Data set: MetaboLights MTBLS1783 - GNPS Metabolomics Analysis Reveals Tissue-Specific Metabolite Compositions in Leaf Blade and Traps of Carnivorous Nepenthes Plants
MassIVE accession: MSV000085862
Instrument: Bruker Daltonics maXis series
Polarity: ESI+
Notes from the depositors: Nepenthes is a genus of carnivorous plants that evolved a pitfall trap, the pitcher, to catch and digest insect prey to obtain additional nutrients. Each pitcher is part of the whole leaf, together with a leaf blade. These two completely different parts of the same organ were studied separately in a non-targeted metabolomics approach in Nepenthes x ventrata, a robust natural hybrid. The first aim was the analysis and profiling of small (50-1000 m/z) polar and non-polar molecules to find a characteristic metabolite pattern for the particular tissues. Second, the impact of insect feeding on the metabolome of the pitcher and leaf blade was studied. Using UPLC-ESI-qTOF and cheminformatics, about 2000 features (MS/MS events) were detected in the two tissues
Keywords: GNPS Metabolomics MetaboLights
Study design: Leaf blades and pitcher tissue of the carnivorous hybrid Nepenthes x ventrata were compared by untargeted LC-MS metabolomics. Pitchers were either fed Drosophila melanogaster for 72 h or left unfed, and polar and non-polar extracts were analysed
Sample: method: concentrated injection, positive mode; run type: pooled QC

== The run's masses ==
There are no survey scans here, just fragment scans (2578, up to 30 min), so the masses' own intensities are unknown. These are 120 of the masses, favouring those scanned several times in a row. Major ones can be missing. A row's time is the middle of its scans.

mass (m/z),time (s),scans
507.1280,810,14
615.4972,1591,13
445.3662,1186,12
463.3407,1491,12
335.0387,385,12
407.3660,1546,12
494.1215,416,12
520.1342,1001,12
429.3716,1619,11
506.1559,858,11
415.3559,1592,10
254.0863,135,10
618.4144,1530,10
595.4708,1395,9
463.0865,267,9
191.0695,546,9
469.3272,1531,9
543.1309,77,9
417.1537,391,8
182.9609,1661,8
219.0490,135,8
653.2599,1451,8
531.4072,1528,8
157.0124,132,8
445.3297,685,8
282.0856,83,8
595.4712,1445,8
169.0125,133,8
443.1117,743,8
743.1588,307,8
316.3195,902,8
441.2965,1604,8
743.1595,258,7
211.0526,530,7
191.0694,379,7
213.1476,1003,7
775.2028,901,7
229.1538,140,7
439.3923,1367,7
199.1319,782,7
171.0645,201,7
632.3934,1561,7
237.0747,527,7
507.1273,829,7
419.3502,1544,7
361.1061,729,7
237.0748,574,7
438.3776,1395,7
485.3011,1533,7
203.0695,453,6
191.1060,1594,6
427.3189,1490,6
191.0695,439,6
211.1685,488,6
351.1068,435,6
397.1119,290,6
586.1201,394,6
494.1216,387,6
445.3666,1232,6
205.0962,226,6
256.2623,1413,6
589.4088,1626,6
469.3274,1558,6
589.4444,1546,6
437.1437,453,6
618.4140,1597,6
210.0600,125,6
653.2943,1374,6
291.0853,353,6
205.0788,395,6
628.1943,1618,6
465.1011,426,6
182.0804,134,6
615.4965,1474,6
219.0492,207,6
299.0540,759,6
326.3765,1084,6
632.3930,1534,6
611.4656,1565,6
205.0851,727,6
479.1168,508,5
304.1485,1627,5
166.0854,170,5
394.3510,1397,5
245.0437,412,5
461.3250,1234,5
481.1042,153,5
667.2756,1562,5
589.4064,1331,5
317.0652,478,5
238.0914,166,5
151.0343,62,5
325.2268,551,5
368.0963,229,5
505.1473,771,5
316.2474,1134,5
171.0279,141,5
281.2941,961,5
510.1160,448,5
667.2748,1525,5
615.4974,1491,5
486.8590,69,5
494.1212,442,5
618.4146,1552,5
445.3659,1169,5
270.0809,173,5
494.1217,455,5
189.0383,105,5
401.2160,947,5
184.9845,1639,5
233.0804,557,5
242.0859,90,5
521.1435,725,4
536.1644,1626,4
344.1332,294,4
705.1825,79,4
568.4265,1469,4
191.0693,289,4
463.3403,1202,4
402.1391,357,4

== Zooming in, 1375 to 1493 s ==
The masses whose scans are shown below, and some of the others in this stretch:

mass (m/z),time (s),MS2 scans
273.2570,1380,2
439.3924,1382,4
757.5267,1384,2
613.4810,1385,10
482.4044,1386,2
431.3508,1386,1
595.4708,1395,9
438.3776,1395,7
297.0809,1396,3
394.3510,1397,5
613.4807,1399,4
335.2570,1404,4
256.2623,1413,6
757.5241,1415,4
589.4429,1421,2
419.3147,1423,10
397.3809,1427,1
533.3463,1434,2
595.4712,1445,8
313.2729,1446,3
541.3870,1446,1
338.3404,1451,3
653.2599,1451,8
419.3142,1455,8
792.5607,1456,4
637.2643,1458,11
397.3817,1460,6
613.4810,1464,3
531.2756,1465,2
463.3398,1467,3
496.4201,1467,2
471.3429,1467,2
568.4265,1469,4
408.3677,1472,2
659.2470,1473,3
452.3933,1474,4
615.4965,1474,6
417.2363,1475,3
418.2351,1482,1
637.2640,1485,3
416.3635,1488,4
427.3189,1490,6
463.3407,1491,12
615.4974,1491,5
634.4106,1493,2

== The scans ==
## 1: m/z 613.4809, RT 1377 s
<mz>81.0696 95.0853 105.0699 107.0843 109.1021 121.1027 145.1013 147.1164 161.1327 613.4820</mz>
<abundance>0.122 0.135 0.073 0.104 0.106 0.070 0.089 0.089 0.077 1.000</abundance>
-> Ion C39H65O5+, likely [M+H]+ of C39H64O5; structure open.

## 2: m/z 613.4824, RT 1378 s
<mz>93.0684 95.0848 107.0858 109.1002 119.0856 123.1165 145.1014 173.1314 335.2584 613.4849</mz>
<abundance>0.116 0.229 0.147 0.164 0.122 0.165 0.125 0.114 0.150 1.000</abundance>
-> Tentative composition C39H65O5+.
Peak formulas, by exact mass:
- 95.0848: C7H11+
- 107.0858: C8H11+
- 109.1002: C8H13+
- 119.0856: C9H11+
- 123.1165: C9H15+
- 145.1014: C11H13+
- 173.1314: C13H17+
- 335.2584: C21H35O3+
- 613.4849: C39H65O5+ (precursor)

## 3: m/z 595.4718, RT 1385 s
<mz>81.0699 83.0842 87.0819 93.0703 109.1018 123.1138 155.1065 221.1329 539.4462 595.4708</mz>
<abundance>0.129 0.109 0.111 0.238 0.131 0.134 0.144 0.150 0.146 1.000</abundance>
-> Tentative composition C39H63O4+. A better scan would help confirm this.

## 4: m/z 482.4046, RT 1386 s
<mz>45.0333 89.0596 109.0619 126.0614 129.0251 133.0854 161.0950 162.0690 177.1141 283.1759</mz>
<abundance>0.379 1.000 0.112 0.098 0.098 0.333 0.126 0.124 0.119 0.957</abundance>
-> Ion C25H56NO7+, likely [M+NH4]+ of C25H52O7; structure open. Likely class: Organooxygen compounds.
Peak formulas, by exact mass:
- 45.0333: C2H5O+
- 161.0950: C11H13O+
Ranked candidates for C25H52O7 [M+NH4]+:
- 12% CCCCCCCCCCCCCOCCOCCOCCOCCOCCOCCO
- 7% CCCCCCCCCCCC(C)OCCOCCOCCOCCOCCOCCO (in silico)
- 81% not listed

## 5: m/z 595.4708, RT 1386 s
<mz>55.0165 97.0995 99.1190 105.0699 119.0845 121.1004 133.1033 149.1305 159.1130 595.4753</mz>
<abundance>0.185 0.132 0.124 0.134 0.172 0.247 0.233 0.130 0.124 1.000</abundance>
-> Fragments with one fitting formula: 159.1130 C7H15N2O2+, 121.1004 C9H13+, 105.0699 C8H9+. No formula scored well. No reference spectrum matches.

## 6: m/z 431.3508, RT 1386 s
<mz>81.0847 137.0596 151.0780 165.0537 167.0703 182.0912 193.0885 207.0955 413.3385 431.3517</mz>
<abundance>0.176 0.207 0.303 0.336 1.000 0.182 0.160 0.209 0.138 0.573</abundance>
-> The ion is C28H47O3+.

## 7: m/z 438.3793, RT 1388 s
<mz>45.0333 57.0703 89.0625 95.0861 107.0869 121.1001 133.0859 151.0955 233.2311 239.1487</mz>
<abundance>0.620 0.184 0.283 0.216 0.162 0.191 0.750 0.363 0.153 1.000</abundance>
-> Fragments with one fitting formula: 133.0859 C6H13O3+, 57.0703 C4H9+, 45.0333 C2H5O+. No formula scored well. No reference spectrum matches.

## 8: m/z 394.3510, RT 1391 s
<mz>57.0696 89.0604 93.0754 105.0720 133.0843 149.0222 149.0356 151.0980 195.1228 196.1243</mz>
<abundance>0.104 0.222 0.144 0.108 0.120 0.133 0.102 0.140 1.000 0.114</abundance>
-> Tentative composition C21H48NO5+.
Peak formulas, by exact mass:
- 57.0696: C4H9+
- 195.1228: C8H19O5+
Ranked candidates for C21H44O5 [M+NH4]+:
- 38% 2-[2-[2-(2-tridecoxyethoxy)ethoxy]ethoxy]ethanol, CCCCCCCCCCCCCOCCOCCOCCOCCO
- 62% not listed

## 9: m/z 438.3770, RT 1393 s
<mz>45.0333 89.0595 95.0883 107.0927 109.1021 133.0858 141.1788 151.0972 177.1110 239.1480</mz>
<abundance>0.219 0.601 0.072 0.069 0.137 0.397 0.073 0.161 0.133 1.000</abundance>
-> Ion C23H52NO6+, likely [M+NH4]+ of C23H48O6; structure open. Likely class: Organooxygen compounds.
Peak formulas, by exact mass:
- 45.0333: C2H5O+
- 239.1480: C10H23O6+
Ranked candidates for C23H48O6 [M+NH4]+:
- 38% 2-[2-[2-[2-(2-tridecoxyethoxy)ethoxy]ethoxy]ethoxy]ethanol, CCCCCCCCCCCCCOCCOCCOCCOCCOCCO
- 7% CCCCCCCCCC(CCC)OCCOCCOCCOCCOCCO
- 5% CCCCCCCC(CCCCC)OCCOCCOCCOCCOCCO
- 50% not listed

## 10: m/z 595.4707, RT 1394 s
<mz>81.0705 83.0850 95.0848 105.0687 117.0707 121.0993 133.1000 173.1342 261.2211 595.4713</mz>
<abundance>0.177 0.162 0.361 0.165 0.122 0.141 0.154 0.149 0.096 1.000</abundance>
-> The ion is C39H63O4+.

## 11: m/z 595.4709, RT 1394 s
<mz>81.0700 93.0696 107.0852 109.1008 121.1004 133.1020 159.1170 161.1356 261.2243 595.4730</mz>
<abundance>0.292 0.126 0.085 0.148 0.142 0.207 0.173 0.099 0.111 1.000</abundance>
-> Tentative composition C39H63O4+.

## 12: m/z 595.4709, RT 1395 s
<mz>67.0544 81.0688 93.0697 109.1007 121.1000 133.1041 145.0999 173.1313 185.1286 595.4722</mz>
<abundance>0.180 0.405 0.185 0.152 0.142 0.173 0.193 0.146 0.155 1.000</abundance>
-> Tentative composition C39H63O4+.

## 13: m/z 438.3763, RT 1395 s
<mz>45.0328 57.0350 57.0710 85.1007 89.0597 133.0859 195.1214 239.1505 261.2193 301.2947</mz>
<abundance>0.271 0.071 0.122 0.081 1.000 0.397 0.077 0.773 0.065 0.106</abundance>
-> Tentative composition C23H52NO6+. A better scan would help confirm this.
Peak formulas, by exact mass:
- 45.0328: C2H5O+
- 85.1007: C6H13+
- 195.1214: C8H19O5+
Ranked candidates for C23H48O6 [M+NH4]+:
- 24% 2-[2-[2-[2-(2-tridecoxyethoxy)ethoxy]ethoxy]ethoxy]ethanol, CCCCCCCCCCCCCOCCOCCOCCOCCOCCO
- 76% not listed

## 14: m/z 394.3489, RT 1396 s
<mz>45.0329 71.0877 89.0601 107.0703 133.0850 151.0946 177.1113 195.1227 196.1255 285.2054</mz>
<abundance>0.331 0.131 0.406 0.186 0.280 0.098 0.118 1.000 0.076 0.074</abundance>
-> Fragments with one fitting formula: 107.0703 C4H11O3+, 45.0329 C2H5O+. No formula scored well. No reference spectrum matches.

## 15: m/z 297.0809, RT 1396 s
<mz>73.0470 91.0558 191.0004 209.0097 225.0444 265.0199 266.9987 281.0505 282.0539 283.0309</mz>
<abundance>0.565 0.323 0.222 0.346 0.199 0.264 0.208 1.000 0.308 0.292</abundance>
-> Reads as siloxane background ion. A better scan would help confirm this.

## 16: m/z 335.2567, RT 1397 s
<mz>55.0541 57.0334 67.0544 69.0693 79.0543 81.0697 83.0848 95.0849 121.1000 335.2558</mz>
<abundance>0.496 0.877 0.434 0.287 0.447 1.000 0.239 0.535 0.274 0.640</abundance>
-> The ion is C21H35O3+.
Peak formulas, by exact mass:
- 55.0541: C4H7+
- 57.0334: C3H5O+
- 67.0544: C5H7+
- 69.0693: C5H9+
- 79.0543: C6H7+
- 81.0697: C6H9+
- 83.0848: C6H11+
- 95.0849: C7H11+
- 121.1000: C9H13+
- 335.2558: C21H35O3+ (precursor)

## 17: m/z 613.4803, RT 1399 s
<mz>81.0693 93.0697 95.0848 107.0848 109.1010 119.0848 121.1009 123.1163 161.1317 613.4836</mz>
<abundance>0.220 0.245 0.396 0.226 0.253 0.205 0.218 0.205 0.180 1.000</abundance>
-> Ion C39H65O5+, likely [M+H]+ of C39H64O5; structure open. Likely class: Glycerolipids.
Peak formulas, by exact mass:
- 81.0693: C6H9+
- 93.0697: C7H9+
- 95.0848: C7H11+
- 107.0848: C8H11+
- 109.1010: C8H13+
- 119.0848: C9H11+
- 121.1009: C9H13+
- 123.1163: C9H15+
- 161.1317: C12H17+
- 613.4836: C39H65O5+ (precursor)

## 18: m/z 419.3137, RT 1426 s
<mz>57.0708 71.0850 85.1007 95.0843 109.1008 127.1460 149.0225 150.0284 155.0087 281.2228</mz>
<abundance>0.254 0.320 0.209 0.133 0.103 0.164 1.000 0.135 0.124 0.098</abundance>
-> Ion C26H43O4+, likely [M+H]+ of C26H42O4; structure open. Likely class: Benzene and substituted derivatives.
Peak formulas, by exact mass:
- 71.0850: C5H11+
- 85.1007: C6H13+
- 109.1008: C8H13+
- 149.0225: C8H5O3+
Ranked candidates for C26H42O4 [M+H]+:
- 18% Diisononyl phthalate, CC(C)CCCCCCOC(=O)c1ccccc1C(=O)OCCCCCCC(C)C
- 6% Octyl decyl phthalate, CCCCCCCCCCOC(=O)c1ccccc1C(=O)OCCCCCCCC
- 3% Bis(3,5,5-trimethylhexyl) phthalate, CC(CCOC(=O)c1ccccc1C(=O)OCCC(C)CC(C)(C)C)CC(C)(C)C
- 3% bis(3,4,4-trimethylhexyl) benzene-1,2-dicarboxylate, CCC(C)(C)C(C)CCOC(=O)c1ccccc1C(=O)OCCC(C)C(C)(C)CC
- 70% not listed

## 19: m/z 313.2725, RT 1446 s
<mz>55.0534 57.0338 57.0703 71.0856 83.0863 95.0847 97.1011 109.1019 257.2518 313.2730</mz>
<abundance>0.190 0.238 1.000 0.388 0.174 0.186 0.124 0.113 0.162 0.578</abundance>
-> The ion is C19H37O3+. Likely class: Glycerolipids.
Peak formulas, by exact mass:
- 55.0534: C4H7+
- 57.0338: C3H5O+
- 57.0703: C4H9+
- 71.0856: C5H11+
- 83.0863: C6H11+
- 95.0847: C7H11+
- 97.1011: C7H13+
- 109.1019: C8H13+
- 313.2730: C19H37O3+ (precursor)

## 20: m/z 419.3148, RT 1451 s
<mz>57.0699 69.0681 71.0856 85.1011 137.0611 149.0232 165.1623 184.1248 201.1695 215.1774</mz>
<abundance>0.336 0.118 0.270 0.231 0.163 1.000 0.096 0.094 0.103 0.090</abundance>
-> The ion is C26H43O4+. Likely class: Benzene and substituted derivatives.
Peak formulas, by exact mass:
- 57.0699: C4H9+
- 71.0856: C5H11+
- 85.1011: C6H13+
- 149.0232: C8H5O3+
Ranked candidates for C26H42O4 [M+H]+:
- 7% Maxacalcitol, C=C1C(=CC=C2CCCC3(C)C2CCC3C(C)OCCC(C)(C)O)CC(O)CC1O
- 5% Diisononyl phthalate, CC(C)CCCCCCOC(=O)c1ccccc1C(=O)OCCCCCCC(C)C
- 88% not listed

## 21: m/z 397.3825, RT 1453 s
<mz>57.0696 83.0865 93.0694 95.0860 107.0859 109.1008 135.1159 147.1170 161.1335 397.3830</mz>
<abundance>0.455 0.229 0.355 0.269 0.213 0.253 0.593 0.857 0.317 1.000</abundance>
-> The ion is C29H49+. A better scan would help confirm this.

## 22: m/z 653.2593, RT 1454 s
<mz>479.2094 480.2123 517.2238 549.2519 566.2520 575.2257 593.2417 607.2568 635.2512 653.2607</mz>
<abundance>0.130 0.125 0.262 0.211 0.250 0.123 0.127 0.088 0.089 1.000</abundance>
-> Tentative composition C36H37N4O8+.
Peak formulas, by exact mass:
- 479.2094: C34H27N2O+
- 480.2123: C26H30N3O6+
- 566.2520: C35H36NO6+
- 653.2607: C36H37N4O8+ (precursor)

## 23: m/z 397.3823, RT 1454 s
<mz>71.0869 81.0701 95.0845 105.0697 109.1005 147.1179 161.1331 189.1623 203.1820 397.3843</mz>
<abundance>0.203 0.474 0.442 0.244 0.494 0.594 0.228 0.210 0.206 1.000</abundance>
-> Tentative composition C29H49+.

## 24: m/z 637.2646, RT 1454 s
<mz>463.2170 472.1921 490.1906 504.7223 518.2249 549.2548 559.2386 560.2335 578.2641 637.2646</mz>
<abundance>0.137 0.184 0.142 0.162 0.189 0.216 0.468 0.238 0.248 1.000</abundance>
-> Tentative composition C36H37N4O7+. A better scan would help confirm this.

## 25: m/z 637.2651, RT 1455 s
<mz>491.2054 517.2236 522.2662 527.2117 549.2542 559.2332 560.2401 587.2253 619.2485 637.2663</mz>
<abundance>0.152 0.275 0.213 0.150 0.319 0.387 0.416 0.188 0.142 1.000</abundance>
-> Ion C36H37N4O7+, likely [M+H]+ of C36H36N4O7; structure open. A better scan would help confirm this.
Peak formulas, by exact mass:
- 559.2332: C34H31N4O4+
- 637.2663: C36H37N4O7+ (precursor)

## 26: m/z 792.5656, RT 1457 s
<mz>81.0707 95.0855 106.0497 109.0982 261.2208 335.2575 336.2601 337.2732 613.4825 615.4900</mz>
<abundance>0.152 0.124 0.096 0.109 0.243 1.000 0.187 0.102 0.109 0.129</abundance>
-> Fragments with one fitting formula: 106.0497 C3H8NO3+, 95.0855 C7H11+. No formula scored well. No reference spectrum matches.

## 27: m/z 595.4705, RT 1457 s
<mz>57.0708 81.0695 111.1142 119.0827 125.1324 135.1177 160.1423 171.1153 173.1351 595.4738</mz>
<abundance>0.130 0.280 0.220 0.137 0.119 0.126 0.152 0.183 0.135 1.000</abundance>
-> Tentative composition C39H63O4+.

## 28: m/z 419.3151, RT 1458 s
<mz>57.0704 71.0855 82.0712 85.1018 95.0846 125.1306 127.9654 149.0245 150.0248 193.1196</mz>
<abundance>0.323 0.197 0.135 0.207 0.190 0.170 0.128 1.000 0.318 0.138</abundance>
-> Tentative composition C26H43O4+.

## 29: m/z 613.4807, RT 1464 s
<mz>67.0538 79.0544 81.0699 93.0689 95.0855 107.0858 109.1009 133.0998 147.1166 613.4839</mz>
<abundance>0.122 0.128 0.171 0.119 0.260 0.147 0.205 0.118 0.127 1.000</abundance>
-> Ion C39H65O5+, likely [M+H]+ of C39H64O5; structure open. Likely class: Glycerolipids.
Peak formulas, by exact mass:
- 67.0538: C5H7+
- 79.0544: C6H7+
- 81.0699: C6H9+
- 93.0689: C7H9+
- 95.0855: C7H11+
- 107.0858: C8H11+
- 109.1009: C8H13+
- 147.1166: C11H15+
- 613.4839: C39H65O5+ (precursor)

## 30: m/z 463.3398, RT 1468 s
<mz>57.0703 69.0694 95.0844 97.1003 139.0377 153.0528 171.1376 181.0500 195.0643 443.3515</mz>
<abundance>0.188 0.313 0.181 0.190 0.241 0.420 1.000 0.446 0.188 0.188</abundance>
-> The ion is C28H47O5+.
Peak formulas, by exact mass:
- 57.0703: C4H9+
- 69.0694: C5H9+
- 95.0844: C7H11+
- 97.1003: C7H13+
- 139.0377: C7H7O3+
- 171.1376: C10H19O2+
- 181.0500: C9H9O4+
- 195.0643: C10H11O4+

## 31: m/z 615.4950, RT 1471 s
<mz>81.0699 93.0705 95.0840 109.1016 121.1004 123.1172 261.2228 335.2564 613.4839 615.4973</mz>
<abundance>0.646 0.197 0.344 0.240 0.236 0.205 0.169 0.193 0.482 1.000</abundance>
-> Ion C39H67O5+, likely [M+H]+ of C39H66O5; structure open. Likely class: Glycerolipids.
Peak formulas, by exact mass:
- 81.0699: C6H9+
- 93.0705: C7H9+
- 109.1016: C8H13+
- 121.1004: C9H13+
- 123.1172: C9H15+
- 335.2564: C21H35O3+
- 615.4973: C39H67O5+ (precursor)

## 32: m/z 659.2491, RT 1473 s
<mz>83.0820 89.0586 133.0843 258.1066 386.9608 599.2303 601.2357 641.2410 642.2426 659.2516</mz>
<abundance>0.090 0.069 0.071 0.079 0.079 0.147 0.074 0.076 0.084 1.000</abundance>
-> Precursor loses H2O to 641.2410, C2H4O2 to 599.2303. No formula scored well. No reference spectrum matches.

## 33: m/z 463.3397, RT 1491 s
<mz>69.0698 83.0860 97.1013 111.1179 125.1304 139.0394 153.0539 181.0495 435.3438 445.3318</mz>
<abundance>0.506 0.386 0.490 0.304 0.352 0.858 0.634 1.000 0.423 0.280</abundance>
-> The ion is C28H47O5+.
Peak formulas, by exact mass:
- 69.0698: C5H9+
- 83.0860: C6H11+
- 97.1013: C7H13+
- 139.0394: C7H7O3+
- 153.0539: C8H9O3+
- 181.0495: C9H9O4+
- 445.3318: C28H45O4+

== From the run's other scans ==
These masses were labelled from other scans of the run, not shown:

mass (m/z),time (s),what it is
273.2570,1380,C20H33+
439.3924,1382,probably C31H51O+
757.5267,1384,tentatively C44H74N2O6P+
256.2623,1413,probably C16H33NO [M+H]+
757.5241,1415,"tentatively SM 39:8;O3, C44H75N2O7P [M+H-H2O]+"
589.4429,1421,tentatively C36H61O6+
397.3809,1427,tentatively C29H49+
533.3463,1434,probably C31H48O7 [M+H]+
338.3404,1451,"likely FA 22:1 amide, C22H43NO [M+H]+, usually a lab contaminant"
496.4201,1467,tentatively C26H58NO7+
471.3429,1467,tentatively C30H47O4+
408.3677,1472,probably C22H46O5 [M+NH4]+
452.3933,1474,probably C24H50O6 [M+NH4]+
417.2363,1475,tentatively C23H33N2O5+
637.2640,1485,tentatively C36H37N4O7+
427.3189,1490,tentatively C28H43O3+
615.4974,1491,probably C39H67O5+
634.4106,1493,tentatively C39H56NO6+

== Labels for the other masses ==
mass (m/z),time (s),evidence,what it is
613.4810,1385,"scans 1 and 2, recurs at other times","probably C39H64O5 [M+H]+ (perhaps background, or a peak's tail)"
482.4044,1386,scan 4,probably C25H52O7 [M+NH4]+
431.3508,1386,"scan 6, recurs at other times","probably C28H47O3+ (perhaps background, or a peak's tail)"
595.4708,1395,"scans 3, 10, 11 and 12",tentatively C39H63O4+
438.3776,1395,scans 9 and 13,probably C23H48O6 [M+NH4]+
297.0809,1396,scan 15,probably a siloxane background ion
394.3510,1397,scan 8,tentatively C21H48NO5+
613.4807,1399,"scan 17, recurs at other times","probably C39H64O5 [M+H]+ (perhaps background, or a peak's tail)"
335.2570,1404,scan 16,C21H35O3+
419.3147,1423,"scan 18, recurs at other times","probably C26H42O4 [M+H]+ (perhaps background, or a peak's tail)"
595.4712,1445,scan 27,tentatively C39H63O4+
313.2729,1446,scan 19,C19H37O3+
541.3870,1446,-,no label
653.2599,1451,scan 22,tentatively C36H37N4O8+
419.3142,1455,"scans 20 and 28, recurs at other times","C26H43O4+ (perhaps background, or a peak's tail)"
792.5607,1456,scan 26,no label
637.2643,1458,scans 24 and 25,probably C36H36N4O7 [M+H]+
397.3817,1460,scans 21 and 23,probably C29H49+
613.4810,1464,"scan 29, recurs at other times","probably C39H64O5 [M+H]+ (perhaps background, or a peak's tail)"
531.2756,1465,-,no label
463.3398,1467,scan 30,C28H47O5+
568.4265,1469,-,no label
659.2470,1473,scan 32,no label
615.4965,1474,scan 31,probably C39H66O5 [M+H]+
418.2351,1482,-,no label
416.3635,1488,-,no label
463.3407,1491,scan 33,C28H47O5+